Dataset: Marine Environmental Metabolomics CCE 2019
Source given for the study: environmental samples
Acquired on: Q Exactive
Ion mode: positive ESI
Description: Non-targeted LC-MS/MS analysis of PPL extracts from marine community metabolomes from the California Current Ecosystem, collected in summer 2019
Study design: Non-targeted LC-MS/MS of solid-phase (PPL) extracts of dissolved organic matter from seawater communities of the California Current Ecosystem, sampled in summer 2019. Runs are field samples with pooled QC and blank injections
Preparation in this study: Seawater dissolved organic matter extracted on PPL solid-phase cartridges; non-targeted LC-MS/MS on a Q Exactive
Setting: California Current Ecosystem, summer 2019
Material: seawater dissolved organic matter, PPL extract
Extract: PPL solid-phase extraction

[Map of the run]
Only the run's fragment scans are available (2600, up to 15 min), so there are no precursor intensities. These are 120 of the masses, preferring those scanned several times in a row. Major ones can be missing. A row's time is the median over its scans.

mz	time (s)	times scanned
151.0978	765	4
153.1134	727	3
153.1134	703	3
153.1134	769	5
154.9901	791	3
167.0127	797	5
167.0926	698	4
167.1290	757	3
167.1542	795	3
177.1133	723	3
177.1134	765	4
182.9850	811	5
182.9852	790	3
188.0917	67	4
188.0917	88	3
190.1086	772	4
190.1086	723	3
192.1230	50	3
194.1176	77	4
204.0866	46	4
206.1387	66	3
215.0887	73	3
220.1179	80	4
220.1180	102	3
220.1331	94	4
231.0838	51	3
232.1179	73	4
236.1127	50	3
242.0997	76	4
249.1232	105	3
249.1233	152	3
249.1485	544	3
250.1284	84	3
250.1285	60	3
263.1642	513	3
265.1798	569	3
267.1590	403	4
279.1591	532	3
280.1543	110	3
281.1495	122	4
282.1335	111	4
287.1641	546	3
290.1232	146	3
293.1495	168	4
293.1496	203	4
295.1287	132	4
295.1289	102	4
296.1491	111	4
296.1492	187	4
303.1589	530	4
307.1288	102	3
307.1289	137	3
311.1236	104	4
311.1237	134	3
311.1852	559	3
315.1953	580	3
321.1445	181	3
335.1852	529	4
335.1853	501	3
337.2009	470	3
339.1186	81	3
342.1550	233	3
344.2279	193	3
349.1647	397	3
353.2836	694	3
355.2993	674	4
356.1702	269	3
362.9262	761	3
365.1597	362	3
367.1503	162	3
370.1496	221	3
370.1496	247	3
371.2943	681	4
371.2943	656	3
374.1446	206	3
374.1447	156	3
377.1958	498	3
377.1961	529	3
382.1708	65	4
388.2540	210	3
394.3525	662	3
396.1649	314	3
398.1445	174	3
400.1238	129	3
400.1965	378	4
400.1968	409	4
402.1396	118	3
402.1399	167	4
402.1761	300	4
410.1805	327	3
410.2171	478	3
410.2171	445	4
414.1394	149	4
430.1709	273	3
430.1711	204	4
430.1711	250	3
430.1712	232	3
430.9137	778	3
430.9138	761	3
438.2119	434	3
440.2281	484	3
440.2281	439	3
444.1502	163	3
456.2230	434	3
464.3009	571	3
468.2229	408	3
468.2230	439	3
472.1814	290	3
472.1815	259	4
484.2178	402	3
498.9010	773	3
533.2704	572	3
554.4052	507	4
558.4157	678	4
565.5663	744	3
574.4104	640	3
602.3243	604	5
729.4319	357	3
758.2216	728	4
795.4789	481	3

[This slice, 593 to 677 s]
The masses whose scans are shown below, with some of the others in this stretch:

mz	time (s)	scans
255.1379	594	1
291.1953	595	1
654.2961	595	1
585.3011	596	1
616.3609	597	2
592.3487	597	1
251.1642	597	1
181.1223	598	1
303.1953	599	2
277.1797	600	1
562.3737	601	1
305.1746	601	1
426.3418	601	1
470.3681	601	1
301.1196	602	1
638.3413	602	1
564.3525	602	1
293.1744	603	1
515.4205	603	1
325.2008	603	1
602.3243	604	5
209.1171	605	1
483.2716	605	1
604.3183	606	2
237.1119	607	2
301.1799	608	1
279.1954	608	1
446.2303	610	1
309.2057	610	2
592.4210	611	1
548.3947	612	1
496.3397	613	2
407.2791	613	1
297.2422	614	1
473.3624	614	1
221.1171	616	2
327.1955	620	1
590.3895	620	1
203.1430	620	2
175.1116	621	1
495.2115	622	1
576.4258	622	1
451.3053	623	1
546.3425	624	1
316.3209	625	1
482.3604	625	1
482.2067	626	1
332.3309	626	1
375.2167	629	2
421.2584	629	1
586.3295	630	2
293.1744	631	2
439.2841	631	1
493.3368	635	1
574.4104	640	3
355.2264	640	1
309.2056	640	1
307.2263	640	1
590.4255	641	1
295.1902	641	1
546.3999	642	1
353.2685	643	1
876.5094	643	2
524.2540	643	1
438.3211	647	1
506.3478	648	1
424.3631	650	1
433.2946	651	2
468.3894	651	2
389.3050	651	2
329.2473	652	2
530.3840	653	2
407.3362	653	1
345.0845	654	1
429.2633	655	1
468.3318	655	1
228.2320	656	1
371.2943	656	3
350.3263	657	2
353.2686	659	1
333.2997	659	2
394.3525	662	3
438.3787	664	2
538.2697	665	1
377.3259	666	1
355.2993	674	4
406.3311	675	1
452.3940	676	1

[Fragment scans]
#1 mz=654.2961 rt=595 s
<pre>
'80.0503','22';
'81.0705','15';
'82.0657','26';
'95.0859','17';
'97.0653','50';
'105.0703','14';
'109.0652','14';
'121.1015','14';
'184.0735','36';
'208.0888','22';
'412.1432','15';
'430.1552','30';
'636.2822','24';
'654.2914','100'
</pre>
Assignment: Small ions: 121.1015 C9H13+, 109.0652 C7H9O+, 105.0703 C8H9+, 97.0653 C6H9O+, 95.0859 C7H11+, 82.0657 C5H8N+, 81.0705 C6H9+. Ranked ion formulas (unconfirmed): C37H44F3NO4P+ 0.50; C35H42F2N3O7+ 0.50.

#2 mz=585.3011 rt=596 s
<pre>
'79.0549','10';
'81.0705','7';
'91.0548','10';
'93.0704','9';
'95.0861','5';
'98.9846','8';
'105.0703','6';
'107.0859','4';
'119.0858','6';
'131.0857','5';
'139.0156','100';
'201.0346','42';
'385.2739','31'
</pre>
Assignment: Tentative composition C29H47NO9P+. What was isolated is the M+1 isotope of that ion. Confidence 0.65.

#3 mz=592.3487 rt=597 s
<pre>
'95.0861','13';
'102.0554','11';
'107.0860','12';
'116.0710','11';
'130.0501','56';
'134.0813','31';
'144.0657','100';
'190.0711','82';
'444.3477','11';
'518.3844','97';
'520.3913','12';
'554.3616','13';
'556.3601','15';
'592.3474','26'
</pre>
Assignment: Tentative composition C32H50NO9+. This scan alone may not settle the call. Confidence 0.74.
Assigned peaks:
  592.3474: C32H50NO9+ precursor
  444.3477: C28H46NO3+ (C4H4O6 lost)
  190.0711: C7H12NO5+
  144.0657: C6H10NO3+
  134.0813: C5H12NO3+
  130.0501: C5H8NO3+
  116.0710: C5H10NO2+
  107.0860: C8H11+
  102.0554: C4H8NO2+
  95.0861: C7H11+

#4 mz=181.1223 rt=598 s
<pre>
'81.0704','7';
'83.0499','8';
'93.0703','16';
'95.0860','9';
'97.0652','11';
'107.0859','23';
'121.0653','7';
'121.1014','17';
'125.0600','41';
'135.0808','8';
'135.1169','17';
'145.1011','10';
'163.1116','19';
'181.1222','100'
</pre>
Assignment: Ion C11H17O2+, likely [M+H]+ of C11H16O2; structure open. This scan alone may not settle the call. Confidence 0.88.
Assigned peaks:
  181.1222: C11H17O2+ precursor
  163.1116: C11H15O+ (H2O lost)
  135.1169: C10H15+ (CH2O2 lost)
  135.0808: C9H11O+ (C2H6O lost)
  125.0600: C7H9O2+ (C4H8 lost)
  121.1014: C9H13+ (C2H4O2 lost)
  121.0653: C8H9O+ (C3H8O lost)
  107.0859: C8H11+ (C3H6O2 lost)
  97.0652: C6H9O+ (C5H8O lost)
  95.0860: C7H11+ (C4H6O2 lost)
  93.0703: C7H9+ (C4H8O2 lost)
  83.0499: C5H7O+ (C6H10O lost)
  81.0704: C6H9+ (C5H8O2 lost)

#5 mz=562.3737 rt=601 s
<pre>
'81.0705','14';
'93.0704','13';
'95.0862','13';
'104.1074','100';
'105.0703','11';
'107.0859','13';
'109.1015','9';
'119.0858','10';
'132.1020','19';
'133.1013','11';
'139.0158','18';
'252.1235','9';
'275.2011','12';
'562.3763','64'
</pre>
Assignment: Tentative composition C32H52NO7+. Confidence 0.54.
Assigned peaks:
  562.3763: C32H52NO7+ precursor
  275.2011: C18H27O2+
  252.1235: C13H18NO4+
  132.1020: C6H14NO2+
  119.0858: C9H11+
  109.1015: C8H13+
  107.0859: C8H11+
  105.0703: C8H9+
  104.1074: C5H14NO+
  95.0862: C7H11+
  93.0704: C7H9+
  81.0705: C6H9+

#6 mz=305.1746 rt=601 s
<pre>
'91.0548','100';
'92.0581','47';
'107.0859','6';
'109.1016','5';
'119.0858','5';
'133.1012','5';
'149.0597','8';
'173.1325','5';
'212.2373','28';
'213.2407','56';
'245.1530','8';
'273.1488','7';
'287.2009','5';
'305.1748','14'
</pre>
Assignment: Ion formula C18H25O4+; adduct and structure open.

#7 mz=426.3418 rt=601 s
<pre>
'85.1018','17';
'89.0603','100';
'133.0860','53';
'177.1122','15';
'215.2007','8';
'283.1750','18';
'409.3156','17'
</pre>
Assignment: [M+NH4]+ of C21H44O7; best candidate, uncertain: CCCCCCCCCOCCOCCOCCOCCOCCOCCO. Confidence 0.64. Likely class: Organooxygen compounds.
Possible structures for C21H44O7 [M+NH4]+ (probability):
  64% CCCCCCCCCOCCOCCOCCOCCOCCOCCO
  36% other
Assigned peaks:
  409.3156: C21H45O7+ (NH3 lost)
  283.1750: C12H27O7+ (C9H21N lost)
  215.2007: C13H27O2+
  177.1122: C8H17O4+
  89.0603: C4H9O2+
  85.1018: C6H13+

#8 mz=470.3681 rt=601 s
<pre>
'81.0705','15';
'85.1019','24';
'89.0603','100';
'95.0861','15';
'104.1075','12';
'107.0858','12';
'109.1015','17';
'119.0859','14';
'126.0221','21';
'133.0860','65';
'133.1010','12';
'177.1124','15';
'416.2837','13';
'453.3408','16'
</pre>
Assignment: Tentatively CCCCCCCCCOCCOCCOCCOCCOCCOCCOCCO or a related isomer (C23H48O8, [M+NH4]+). Confidence 0.50.
Possible structures for C23H48O8 [M+NH4]+ (probability):
  22% CCCCCCCCCOCCOCCOCCOCCOCCOCCOCCO
  78% other
Assigned peaks:
  177.1124: C8H17O4+
  119.0859: C9H11+
  109.1015: C8H13+
  107.0858: C8H11+
  95.0861: C7H11+
  89.0603: C4H9O2+
  85.1019: C6H13+
  81.0705: C6H9+

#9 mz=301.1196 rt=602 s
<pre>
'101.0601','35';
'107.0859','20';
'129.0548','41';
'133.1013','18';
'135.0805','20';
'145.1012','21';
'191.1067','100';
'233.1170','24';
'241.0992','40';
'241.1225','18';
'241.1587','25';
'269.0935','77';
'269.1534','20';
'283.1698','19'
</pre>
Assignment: Tentative composition C16H22KO3+. This ion alone may not settle the call. Confidence 0.83.
Assigned peaks:
  269.0935: C15H18KO2+ (CH4O lost)
  241.0992: C14H18KO+ (C2H4O2 lost)
  233.1170: C14H17O3+ (C2H5K lost)
  191.1067: C12H15O2+ (C4H7KO lost)
  135.0805: C9H11O+ (C7H11KO2 lost)
  129.0548: C6H9O3+ (C10H13K lost)
  107.0859: C8H11+ (C8H11KO3 lost)
  101.0601: C5H9O2+

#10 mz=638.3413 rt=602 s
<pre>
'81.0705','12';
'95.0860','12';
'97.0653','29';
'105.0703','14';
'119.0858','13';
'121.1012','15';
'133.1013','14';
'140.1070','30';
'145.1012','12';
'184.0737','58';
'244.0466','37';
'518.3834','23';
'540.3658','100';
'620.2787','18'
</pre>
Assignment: Precursor loses H3PO4 to 540.3658. Small ions: 140.1070 C8H14NO+, 121.1012 C9H13+, 119.0858 C9H11+, 105.0703 C8H9+, 97.0653 C6H9O+, 95.0860 C7H11+, 81.0705 C6H9+.

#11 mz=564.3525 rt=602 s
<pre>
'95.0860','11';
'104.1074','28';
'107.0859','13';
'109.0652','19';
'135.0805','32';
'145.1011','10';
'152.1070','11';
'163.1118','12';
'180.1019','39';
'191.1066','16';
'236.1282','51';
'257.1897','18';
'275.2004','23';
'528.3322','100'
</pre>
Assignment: Ion formula C31H50NO8+; adduct and structure open. Confidence 0.98.
Assigned peaks:
  528.3322: C31H46NO6+ (2 H2O lost)
  275.2004: C18H27O2+
  257.1897: C18H25O+
  236.1282: C13H18NO3+
  191.1066: C12H15O2+
  180.1019: C10H14NO2+
  163.1118: C11H15O+
  152.1070: C9H14NO+
  135.0805: C9H11O+
  109.0652: C7H9O+
  107.0859: C8H11+
  104.1074: C5H14NO+
  95.0860: C7H11+

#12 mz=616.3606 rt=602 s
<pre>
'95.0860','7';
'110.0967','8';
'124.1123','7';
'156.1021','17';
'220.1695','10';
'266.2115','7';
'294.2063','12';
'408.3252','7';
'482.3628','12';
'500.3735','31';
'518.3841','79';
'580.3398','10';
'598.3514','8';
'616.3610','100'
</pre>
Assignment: Precursor loses H2O to 598.3514, 2 H2O to 580.3398, H3PO4 to 518.3841. Ranked ion formulas (unconfirmed): C31H55NO9P+ 0.88. Top candidate: [M+H]+ of C31H54NO9P. If C31H55NO9P+: assigned product ions: 598.3514 C31H53NO8P+, 580.3398 C31H51NO7P+, 518.3841 C31H52NO5+, 408.3252 C21H47NO4P+, 294.2063 C17H28NO3+, 266.2115 C16H28NO2+, 220.1695 C14H22NO+, 156.1021 C8H14NO2+, 124.1123 C8H14N+, 110.0967 C7H12N+, 95.0860 C7H11+.

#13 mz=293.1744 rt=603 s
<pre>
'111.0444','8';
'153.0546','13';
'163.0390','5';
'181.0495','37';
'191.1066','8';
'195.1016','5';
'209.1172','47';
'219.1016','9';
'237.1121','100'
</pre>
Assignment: Ion C17H25O4+, likely [M+H]+ of C17H24O4; structure open. Confidence 0.84.
Assigned peaks:
  237.1121: C13H17O4+ (C4H8 lost)
  219.1016: C13H15O3+ (C4H10O lost)
  209.1172: C12H17O3+ (C5H8O lost)
  195.1016: C11H15O3+ (C6H10O lost)
  191.1066: C12H15O2+ (C5H10O2 lost)
  181.0495: C9H9O4+ (C8H16 lost)
  163.0390: C9H7O3+ (C8H18O lost)
  153.0546: C8H9O3+ (C9H16O lost)
  111.0444: C6H7O2+ (C11H18O2 lost)

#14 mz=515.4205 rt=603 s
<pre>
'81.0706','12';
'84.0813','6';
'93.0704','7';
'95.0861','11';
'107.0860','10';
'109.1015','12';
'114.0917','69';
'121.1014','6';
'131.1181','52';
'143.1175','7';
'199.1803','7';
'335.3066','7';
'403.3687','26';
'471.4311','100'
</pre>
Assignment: Ion C32H55N2O3+, likely [M+H]+ of C32H54N2O3; structure open. Confidence 0.93. Likely class: Prenol lipids.
Assigned peaks:
  471.4311: C31H55N2O+ (CO2 lost)
  403.3687: C26H47N2O+ (C6H8O2 lost)
  335.3066: C21H39N2O+ (C11H16O2 lost)
  199.1803: C11H23N2O+
  143.1175: C7H15N2O+
  131.1181: C6H15N2O+
  121.1014: C9H13+
  114.0917: C6H12NO+
  109.1015: C8H13+
  107.0860: C8H11+
  95.0861: C7H11+
  93.0704: C7H9+
  84.0813: C5H10N+
  81.0706: C6H9+

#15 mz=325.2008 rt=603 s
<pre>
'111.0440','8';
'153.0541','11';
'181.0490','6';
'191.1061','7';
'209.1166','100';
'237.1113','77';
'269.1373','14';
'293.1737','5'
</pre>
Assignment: Ion formula C18H29O5+; adduct and structure open. This scan alone may not settle the call.

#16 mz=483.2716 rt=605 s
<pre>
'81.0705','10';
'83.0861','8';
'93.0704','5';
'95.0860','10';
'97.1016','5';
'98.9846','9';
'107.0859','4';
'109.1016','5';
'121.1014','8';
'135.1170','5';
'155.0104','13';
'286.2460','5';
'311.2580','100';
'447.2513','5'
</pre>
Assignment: Ion C22H44O9P+, likely [M+H]+ of C22H43O9P; structure open. Confidence 0.97. Likely class: Glycerophospholipids.
Assigned peaks:
  447.2513: C22H40O7P+ (2 H2O lost)
  311.2580: C19H35O3+ (C3H9O6P lost)
  155.0104: C3H8O5P+
  135.1170: C10H15+
  121.1014: C9H13+
  109.1016: C8H13+
  107.0859: C8H11+
  98.9846: H4O4P+
  97.1016: C7H13+
  95.0860: C7H11+
  93.0704: C7H9+
  83.0861: C6H11+
  81.0705: C6H9+

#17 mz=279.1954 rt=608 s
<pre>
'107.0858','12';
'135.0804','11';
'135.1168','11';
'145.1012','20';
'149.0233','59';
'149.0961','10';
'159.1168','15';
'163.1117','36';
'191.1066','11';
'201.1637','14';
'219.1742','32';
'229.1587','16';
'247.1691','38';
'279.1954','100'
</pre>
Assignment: Ion formula C17H27O3+; adduct and structure open. Confidence 1.00.
Assigned peaks:
  279.1954: C17H27O3+ precursor
  247.1691: C16H23O2+ (CH4O lost)
  229.1587: C16H21O+
  219.1742: C15H23O+ (C2H4O2 lost)
  201.1637: C15H21+ (C2H6O3 lost)
  191.1066: C12H15O2+ (C5H12O lost)
  163.1117: C11H15O+ (C6H12O2 lost)
  159.1168: C12H15+ (C5H12O3 lost)
  149.0961: C10H13O+ (C7H14O2 lost)
  135.1168: C10H15+ (C7H12O3 lost)
  135.0804: C9H11O+ (C8H16O2 lost)
  107.0858: C8H11+ (C9H16O3 lost)

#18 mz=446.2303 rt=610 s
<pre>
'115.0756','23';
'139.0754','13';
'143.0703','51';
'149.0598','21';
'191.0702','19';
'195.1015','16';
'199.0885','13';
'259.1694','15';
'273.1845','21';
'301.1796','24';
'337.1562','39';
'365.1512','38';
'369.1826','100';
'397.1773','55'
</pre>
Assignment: Ranked ion formulas (unconfirmed): C21H37NO7P+ 0.69. Top candidate: [M+H]+ of C21H36NO7P. If C21H37NO7P+: peaks explained: 397.1773 C20H30O6P+, 369.1826 C19H30O5P+, 365.1512 C19H26O5P+, 337.1562 C18H26O4P+, 301.1796 C19H25O3+, 259.1694 C17H23O2+, 195.1015 C11H15O3+, 191.0702 C11H11O3+, 149.0598 C9H9O2+, 143.0703 C7H11O3+, 139.0754 C8H11O2+, 115.0756 C6H11O2+.

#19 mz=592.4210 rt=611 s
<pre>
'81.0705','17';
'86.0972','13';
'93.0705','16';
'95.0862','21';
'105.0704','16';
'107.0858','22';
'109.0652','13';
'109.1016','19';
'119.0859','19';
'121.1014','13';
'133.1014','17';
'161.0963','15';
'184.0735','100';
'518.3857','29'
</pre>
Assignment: Small ions: 121.1014 C9H13+, 119.0859 C9H11+, 109.1016 C8H13+, 109.0652 C7H9O+, 107.0858 C8H11+, 105.0704 C8H9+, 95.0862 C7H11+, 93.0705 C7H9+, 86.0972 C5H12N+, 81.0705 C6H9+.

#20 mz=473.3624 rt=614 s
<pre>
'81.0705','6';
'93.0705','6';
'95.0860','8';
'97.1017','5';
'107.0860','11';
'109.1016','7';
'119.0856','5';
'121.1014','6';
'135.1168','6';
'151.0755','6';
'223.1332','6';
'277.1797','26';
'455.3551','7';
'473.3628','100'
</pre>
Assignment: Ion formula C30H49O4+; adduct and structure open. Confidence 1.00.
Assigned peaks:
  473.3628: C30H49O4+ precursor
  277.1797: C17H25O3+ (C13H24O lost)
  223.1332: C13H19O3+
  151.0755: C9H11O2+
  135.1168: C10H15+
  121.1014: C9H13+
  119.0856: C9H11+
  109.1016: C8H13+
  107.0860: C8H11+
  97.1017: C7H13+
  95.0860: C7H11+
  93.0705: C7H9+
  81.0705: C6H9+

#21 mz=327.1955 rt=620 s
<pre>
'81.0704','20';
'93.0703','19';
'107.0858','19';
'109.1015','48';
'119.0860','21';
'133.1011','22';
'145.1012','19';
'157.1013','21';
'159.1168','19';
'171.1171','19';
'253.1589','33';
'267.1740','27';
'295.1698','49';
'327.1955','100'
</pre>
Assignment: Ion formula C21H27O3+; adduct and structure open. Confidence 1.00.
Assigned peaks:
  327.1955: C21H27O3+ precursor
  295.1698: C20H23O2+ (CH4O lost)
  267.1740: C19H23O+ (C2H4O2 lost)
  253.1589: C18H21O+ (C3H6O2 lost)
  171.1171: C13H15+ (C8H12O3 lost)
  159.1168: C12H15+ (C9H12O3 lost)
  157.1013: C12H13+ (C9H14O3 lost)
  119.0860: C9H11+
  109.1015: C8H13+
  107.0858: C8H11+
  93.0703: C7H9+
  81.0704: C6H9+

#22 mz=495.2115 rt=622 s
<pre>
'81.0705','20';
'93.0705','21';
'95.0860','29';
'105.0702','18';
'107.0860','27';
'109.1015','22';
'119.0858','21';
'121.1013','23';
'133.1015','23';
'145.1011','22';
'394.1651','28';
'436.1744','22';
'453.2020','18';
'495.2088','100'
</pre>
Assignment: Precursor loses C2H2O to 453.2020. Small ions: 121.1013 C9H13+, 119.0858 C9H11+, 109.1015 C8H13+, 107.0860 C8H11+, 105.0702 C8H9+, 95.0860 C7H11+, 93.0705 C7H9+, 81.0705 C6H9+. Ranked ion formulas (unconfirmed): C27H31N2O7+ 0.25.

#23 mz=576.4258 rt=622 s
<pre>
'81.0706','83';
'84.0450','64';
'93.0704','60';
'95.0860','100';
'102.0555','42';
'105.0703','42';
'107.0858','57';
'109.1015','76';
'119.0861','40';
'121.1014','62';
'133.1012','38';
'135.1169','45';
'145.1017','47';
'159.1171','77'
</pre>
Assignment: Ion formula C34H58NO6+; adduct and structure open. Confidence 0.99.
Assigned peaks:
  159.1171: C12H15+
  135.1169: C10H15+
  121.1014: C9H13+
  119.0861: C9H11+
  109.1015: C8H13+
  107.0858: C8H11+
  105.0703: C8H9+
  102.0555: C4H8NO2+
  95.0860: C7H11+
  93.0704: C7H9+
  84.0450: C4H6NO+
  81.0706: C6H9+

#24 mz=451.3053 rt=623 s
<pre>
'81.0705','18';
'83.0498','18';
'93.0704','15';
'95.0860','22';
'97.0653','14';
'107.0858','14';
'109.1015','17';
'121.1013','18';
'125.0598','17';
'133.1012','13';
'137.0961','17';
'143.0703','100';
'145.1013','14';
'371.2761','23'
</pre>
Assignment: Ion C26H43O6+, likely [M+H]+ of C26H42O6; structure open. Confidence 0.84.
Assigned peaks:
  143.0703: C7H11O3+
  137.0961: C9H13O+
  125.0598: C7H9O2+
  121.1013: C9H13+
  109.1015: C8H13+
  107.0858: C8H11+
  97.0653: C6H9O+
  95.0860: C7H11+
  93.0704: C7H9+
  83.0498: C5H7O+
  81.0705: C6H9+

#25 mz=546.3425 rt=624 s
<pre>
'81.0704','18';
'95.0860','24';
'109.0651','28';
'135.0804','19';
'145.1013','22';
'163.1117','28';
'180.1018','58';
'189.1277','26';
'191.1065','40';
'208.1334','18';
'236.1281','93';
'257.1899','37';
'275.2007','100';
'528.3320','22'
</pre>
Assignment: Ion formula C31H48NO7+; adduct and structure open. Confidence 0.96.
Assigned peaks:
  528.3320: C31H46NO6+ (H2O lost)
  275.2007: C18H27O2+
  257.1899: C18H25O+
  236.1281: C13H18NO3+
  208.1334: C12H18NO2+
  191.1065: C12H15O2+
  189.1277: C13H17O+
  180.1018: C10H14NO2+
  163.1117: C11H15O+
  135.0804: C9H11O+
  109.0651: C7H9O+
  95.0860: C7H11+
  81.0704: C6H9+

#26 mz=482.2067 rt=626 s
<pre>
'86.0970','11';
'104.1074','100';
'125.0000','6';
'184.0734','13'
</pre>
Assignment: Small ions: 104.1074 C5H14NO+, 86.0970 C5H12N+.

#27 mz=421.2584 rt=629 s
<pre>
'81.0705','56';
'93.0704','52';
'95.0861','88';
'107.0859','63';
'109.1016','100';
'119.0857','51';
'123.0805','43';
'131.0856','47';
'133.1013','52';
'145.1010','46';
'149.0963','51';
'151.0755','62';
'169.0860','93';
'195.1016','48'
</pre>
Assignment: Ion formula C24H37O6+; adduct and structure open. Confidence 1.00.
Assigned peaks:
  195.1016: C11H15O3+
  169.0860: C9H13O3+
  151.0755: C9H11O2+
  149.0963: C10H13O+
  131.0856: C10H11+
  123.0805: C8H11O+
  119.0857: C9H11+
  109.1016: C8H13+
  107.0859: C8H11+
  95.0861: C7H11+
  93.0704: C7H9+
  81.0705: C6H9+

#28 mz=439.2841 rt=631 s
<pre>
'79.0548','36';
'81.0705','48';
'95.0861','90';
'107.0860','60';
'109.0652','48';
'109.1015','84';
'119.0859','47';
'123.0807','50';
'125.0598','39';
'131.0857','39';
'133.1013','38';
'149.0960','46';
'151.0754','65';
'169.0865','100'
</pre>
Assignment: Tentative composition C28H39O4+. Confidence 0.82.
Assigned peaks:
  169.0865: C9H13O3+
  151.0754: C9H11O2+
  149.0960: C10H13O+
  131.0857: C10H11+
  125.0598: C7H9O2+
  123.0807: C8H11O+
  119.0859: C9H11+
  109.1015: C8H13+
  109.0652: C7H9O+
  107.0860: C8H11+
  95.0861: C7H11+
  81.0705: C6H9+
  79.0548: C6H7+

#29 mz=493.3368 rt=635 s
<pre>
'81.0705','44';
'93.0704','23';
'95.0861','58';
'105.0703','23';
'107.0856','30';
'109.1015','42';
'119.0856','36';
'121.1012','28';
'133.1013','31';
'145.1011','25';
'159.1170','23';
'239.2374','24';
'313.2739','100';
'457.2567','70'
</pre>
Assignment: Precursor loses C6H12O6 to 313.2739. Small ions: 159.1170 C12H15+, 121.1012 C9H13+, 119.0856 C9H11+, 109.1015 C8H13+, 107.0856 C8H11+, 105.0703 C8H9+, 95.0861 C7H11+, 93.0704 C7H9+, 81.0705 C6H9+.

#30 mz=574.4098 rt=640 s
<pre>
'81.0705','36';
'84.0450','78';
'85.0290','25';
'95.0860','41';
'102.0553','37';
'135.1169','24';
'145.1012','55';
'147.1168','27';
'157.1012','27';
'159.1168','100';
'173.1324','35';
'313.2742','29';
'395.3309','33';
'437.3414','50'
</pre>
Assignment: Ion formula C34H56NO6+; adduct and structure open. Confidence 0.99.
Assigned peaks:
  437.3414: C30H45O2+ (C4H11NO4 lost)
  395.3309: C28H43O+ (C6H13NO5 lost)
  313.2742: C19H37O3+
  173.1324: C13H17+
  159.1168: C12H15+
  157.1012: C12H13+
  147.1168: C11H15+
  135.1169: C10H15+
  102.0553: C4H8NO2+
  95.0860: C7H11+
  85.0290: C4H5O2+
  84.0450: C4H6NO+
  81.0705: C6H9+

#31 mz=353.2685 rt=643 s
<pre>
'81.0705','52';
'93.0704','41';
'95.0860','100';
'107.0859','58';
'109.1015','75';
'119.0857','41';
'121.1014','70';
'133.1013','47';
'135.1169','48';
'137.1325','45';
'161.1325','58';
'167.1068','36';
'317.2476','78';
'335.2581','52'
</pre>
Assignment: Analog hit: 13,14-dihydro-15-keto Prostaglandin D1 | CCCCCC(=O)CCC1C(=O)CC(O)C1CCCCCCC(=O)O | [M+H-H2O]+ | delta +16.0313 | +CH4. Ion formula C21H37O4+. The formula is firmer than the structure.
Assigned peaks:
  317.2476: C21H33O2+ (2 H2O lost)
  161.1325: C12H17+ (C9H20O4 lost)
  137.1325: C10H17+
  135.1169: C10H15+
  121.1014: C9H13+
  119.0857: C9H11+
  109.1015: C8H13+
  107.0859: C8H11+
  95.0860: C7H11+
  93.0704: C7H9+
  81.0705: C6H9+

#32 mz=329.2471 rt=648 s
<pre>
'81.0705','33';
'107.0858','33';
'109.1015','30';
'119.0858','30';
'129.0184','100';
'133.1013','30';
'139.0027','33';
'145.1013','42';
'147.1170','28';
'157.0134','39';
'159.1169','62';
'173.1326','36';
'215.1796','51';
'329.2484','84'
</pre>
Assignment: Ion formula C22H33O2+; adduct and structure open. Confidence 0.99.
Assigned peaks:
  329.2484: C22H33O2+ precursor
  215.1796: C16H23+ (C6H10O2 lost)
  173.1326: C13H17+ (C9H16O2 lost)
  159.1169: C12H15+ (C10H18O2 lost)
  147.1170: C11H15+ (C11H18O2 lost)
  119.0858: C9H11+
  109.1015: C8H13+
  107.0858: C8H11+
  81.0705: C6H9+

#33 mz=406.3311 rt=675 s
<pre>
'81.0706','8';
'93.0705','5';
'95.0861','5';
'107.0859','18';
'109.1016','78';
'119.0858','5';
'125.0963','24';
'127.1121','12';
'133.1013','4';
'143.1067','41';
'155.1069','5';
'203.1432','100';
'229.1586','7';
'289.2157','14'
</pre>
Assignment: Ion C25H44NO3+, likely [M+NH4]+ of C25H40O3; structure open. Confidence 0.86.
Assigned peaks:
  203.1432: C14H19O+
  155.1069: C9H15O2+
  143.1067: C8H15O2+
  127.1121: C8H15O+
  125.0963: C8H13O+
  119.0858: C9H11+
  109.1016: C8H13+
  107.0859: C8H11+
  95.0861: C7H11+
  93.0705: C7H9+
  81.0706: C6H9+

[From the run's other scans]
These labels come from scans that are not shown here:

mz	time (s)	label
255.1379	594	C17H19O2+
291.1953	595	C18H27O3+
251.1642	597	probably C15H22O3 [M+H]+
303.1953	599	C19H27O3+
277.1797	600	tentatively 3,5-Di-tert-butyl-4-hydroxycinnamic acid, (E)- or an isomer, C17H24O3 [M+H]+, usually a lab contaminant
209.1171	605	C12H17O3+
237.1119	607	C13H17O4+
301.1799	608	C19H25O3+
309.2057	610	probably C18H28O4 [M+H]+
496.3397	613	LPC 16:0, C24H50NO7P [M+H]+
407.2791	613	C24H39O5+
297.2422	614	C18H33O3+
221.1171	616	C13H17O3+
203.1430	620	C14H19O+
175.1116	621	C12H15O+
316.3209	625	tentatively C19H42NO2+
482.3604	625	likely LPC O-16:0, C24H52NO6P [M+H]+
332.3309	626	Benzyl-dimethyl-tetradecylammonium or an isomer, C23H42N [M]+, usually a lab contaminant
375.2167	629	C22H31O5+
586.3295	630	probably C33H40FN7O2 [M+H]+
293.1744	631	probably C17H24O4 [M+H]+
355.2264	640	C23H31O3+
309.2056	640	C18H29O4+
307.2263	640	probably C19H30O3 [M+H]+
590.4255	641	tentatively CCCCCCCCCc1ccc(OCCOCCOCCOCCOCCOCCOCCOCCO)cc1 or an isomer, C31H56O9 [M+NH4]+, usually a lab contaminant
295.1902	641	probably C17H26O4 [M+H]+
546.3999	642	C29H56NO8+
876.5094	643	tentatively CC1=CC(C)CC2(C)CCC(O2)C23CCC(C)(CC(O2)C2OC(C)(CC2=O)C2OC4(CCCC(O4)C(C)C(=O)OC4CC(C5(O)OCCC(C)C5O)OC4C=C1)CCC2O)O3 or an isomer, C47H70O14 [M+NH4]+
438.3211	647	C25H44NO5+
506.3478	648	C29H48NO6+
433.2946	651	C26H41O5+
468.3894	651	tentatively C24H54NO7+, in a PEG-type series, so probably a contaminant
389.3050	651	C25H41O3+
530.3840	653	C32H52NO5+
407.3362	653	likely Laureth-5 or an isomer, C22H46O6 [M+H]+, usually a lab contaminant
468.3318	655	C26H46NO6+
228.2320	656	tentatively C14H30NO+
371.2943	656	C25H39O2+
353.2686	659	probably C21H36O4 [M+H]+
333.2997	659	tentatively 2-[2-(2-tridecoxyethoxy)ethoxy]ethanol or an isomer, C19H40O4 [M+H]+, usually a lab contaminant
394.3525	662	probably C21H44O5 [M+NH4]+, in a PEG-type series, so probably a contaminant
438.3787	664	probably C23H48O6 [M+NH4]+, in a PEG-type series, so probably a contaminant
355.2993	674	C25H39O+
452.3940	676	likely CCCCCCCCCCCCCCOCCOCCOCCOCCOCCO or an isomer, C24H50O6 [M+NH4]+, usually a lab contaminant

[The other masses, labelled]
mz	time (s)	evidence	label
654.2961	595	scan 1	unassigned
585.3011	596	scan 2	perhaps an isotope peak of C29H47NO9P+
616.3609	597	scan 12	unassigned
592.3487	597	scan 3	tentatively C32H50NO9+
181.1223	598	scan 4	probably C11H16O2 [M+H]+
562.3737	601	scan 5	tentatively C32H52NO7+
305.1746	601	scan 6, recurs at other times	probably C18H25O4+ (perhaps background, or a peak's tail)
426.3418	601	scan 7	tentatively CCCCCCCCCOCCOCCOCCOCCOCCOCCO, C21H44O7 [M+NH4]+, usually a lab contaminant
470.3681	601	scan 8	tentatively CCCCCCCCCOCCOCCOCCOCCOCCOCCOCCO or an isomer, C23H48O8 [M+NH4]+, usually a lab contaminant
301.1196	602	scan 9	tentatively C16H22KO3+
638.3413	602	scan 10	unassigned
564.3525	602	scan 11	C31H50NO8+
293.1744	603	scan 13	probably C17H24O4 [M+H]+
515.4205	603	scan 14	probably C32H54N2O3 [M+H]+
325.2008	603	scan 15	probably C18H29O5+
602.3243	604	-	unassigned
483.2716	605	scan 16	probably C22H43O9P [M+H]+
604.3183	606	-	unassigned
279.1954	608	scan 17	C17H27O3+
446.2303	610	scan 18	unassigned
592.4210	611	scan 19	unassigned
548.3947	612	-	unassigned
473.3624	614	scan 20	C30H49O4+
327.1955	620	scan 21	C21H27O3+
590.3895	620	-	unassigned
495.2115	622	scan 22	unassigned
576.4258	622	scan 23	C34H58NO6+
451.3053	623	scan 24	probably C26H42O6 [M+H]+
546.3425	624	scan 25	C31H48NO7+
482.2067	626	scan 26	unassigned
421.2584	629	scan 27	C24H37O6+
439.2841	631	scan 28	tentatively C28H39O4+
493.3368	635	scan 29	unassigned
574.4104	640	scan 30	C34H56NO6+
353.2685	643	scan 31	C21H37O4+
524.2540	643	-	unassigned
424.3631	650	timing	probably [M+NH4]+ of the molecule that gives 407.3362 (likely Laureth-5 or an isomer), usually a lab contaminant
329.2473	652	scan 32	C22H33O2+
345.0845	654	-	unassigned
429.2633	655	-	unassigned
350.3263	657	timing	probably [M+NH4]+ of the molecule that gives 333.2997 (tentatively 2-[2-(2-tridecoxyethoxy)ethoxy]ethanol or an isomer), usually a lab contaminant
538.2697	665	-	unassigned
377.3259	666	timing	probably [M+H]+ of the molecule that gives 394.3525 (C21H44O5), in a PEG-type series, so probably a contaminant
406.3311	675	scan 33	probably C25H40O3 [M+NH4]+

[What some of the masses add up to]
- At 653 s, 2 masses probably come from one molecule, likely Laureth-5 or an isomer (C22H46O6), usually a lab contaminant: 407.3362 [M+H]+ and 424.3631 [M+NH4]+.
- At 659 s, 2 masses probably come from one molecule, tentatively 2-[2-(2-tridecoxyethoxy)ethoxy]ethanol or an isomer (C19H40O4), usually a lab contaminant: 333.2997 [M+H]+ and 350.3263 [M+NH4]+.
- At 662 s, 2 masses probably come from one molecule, C21H44O5, in a PEG-type series, so probably a contaminant: 394.3525 [M+NH4]+ and 377.3259 [M+H]+.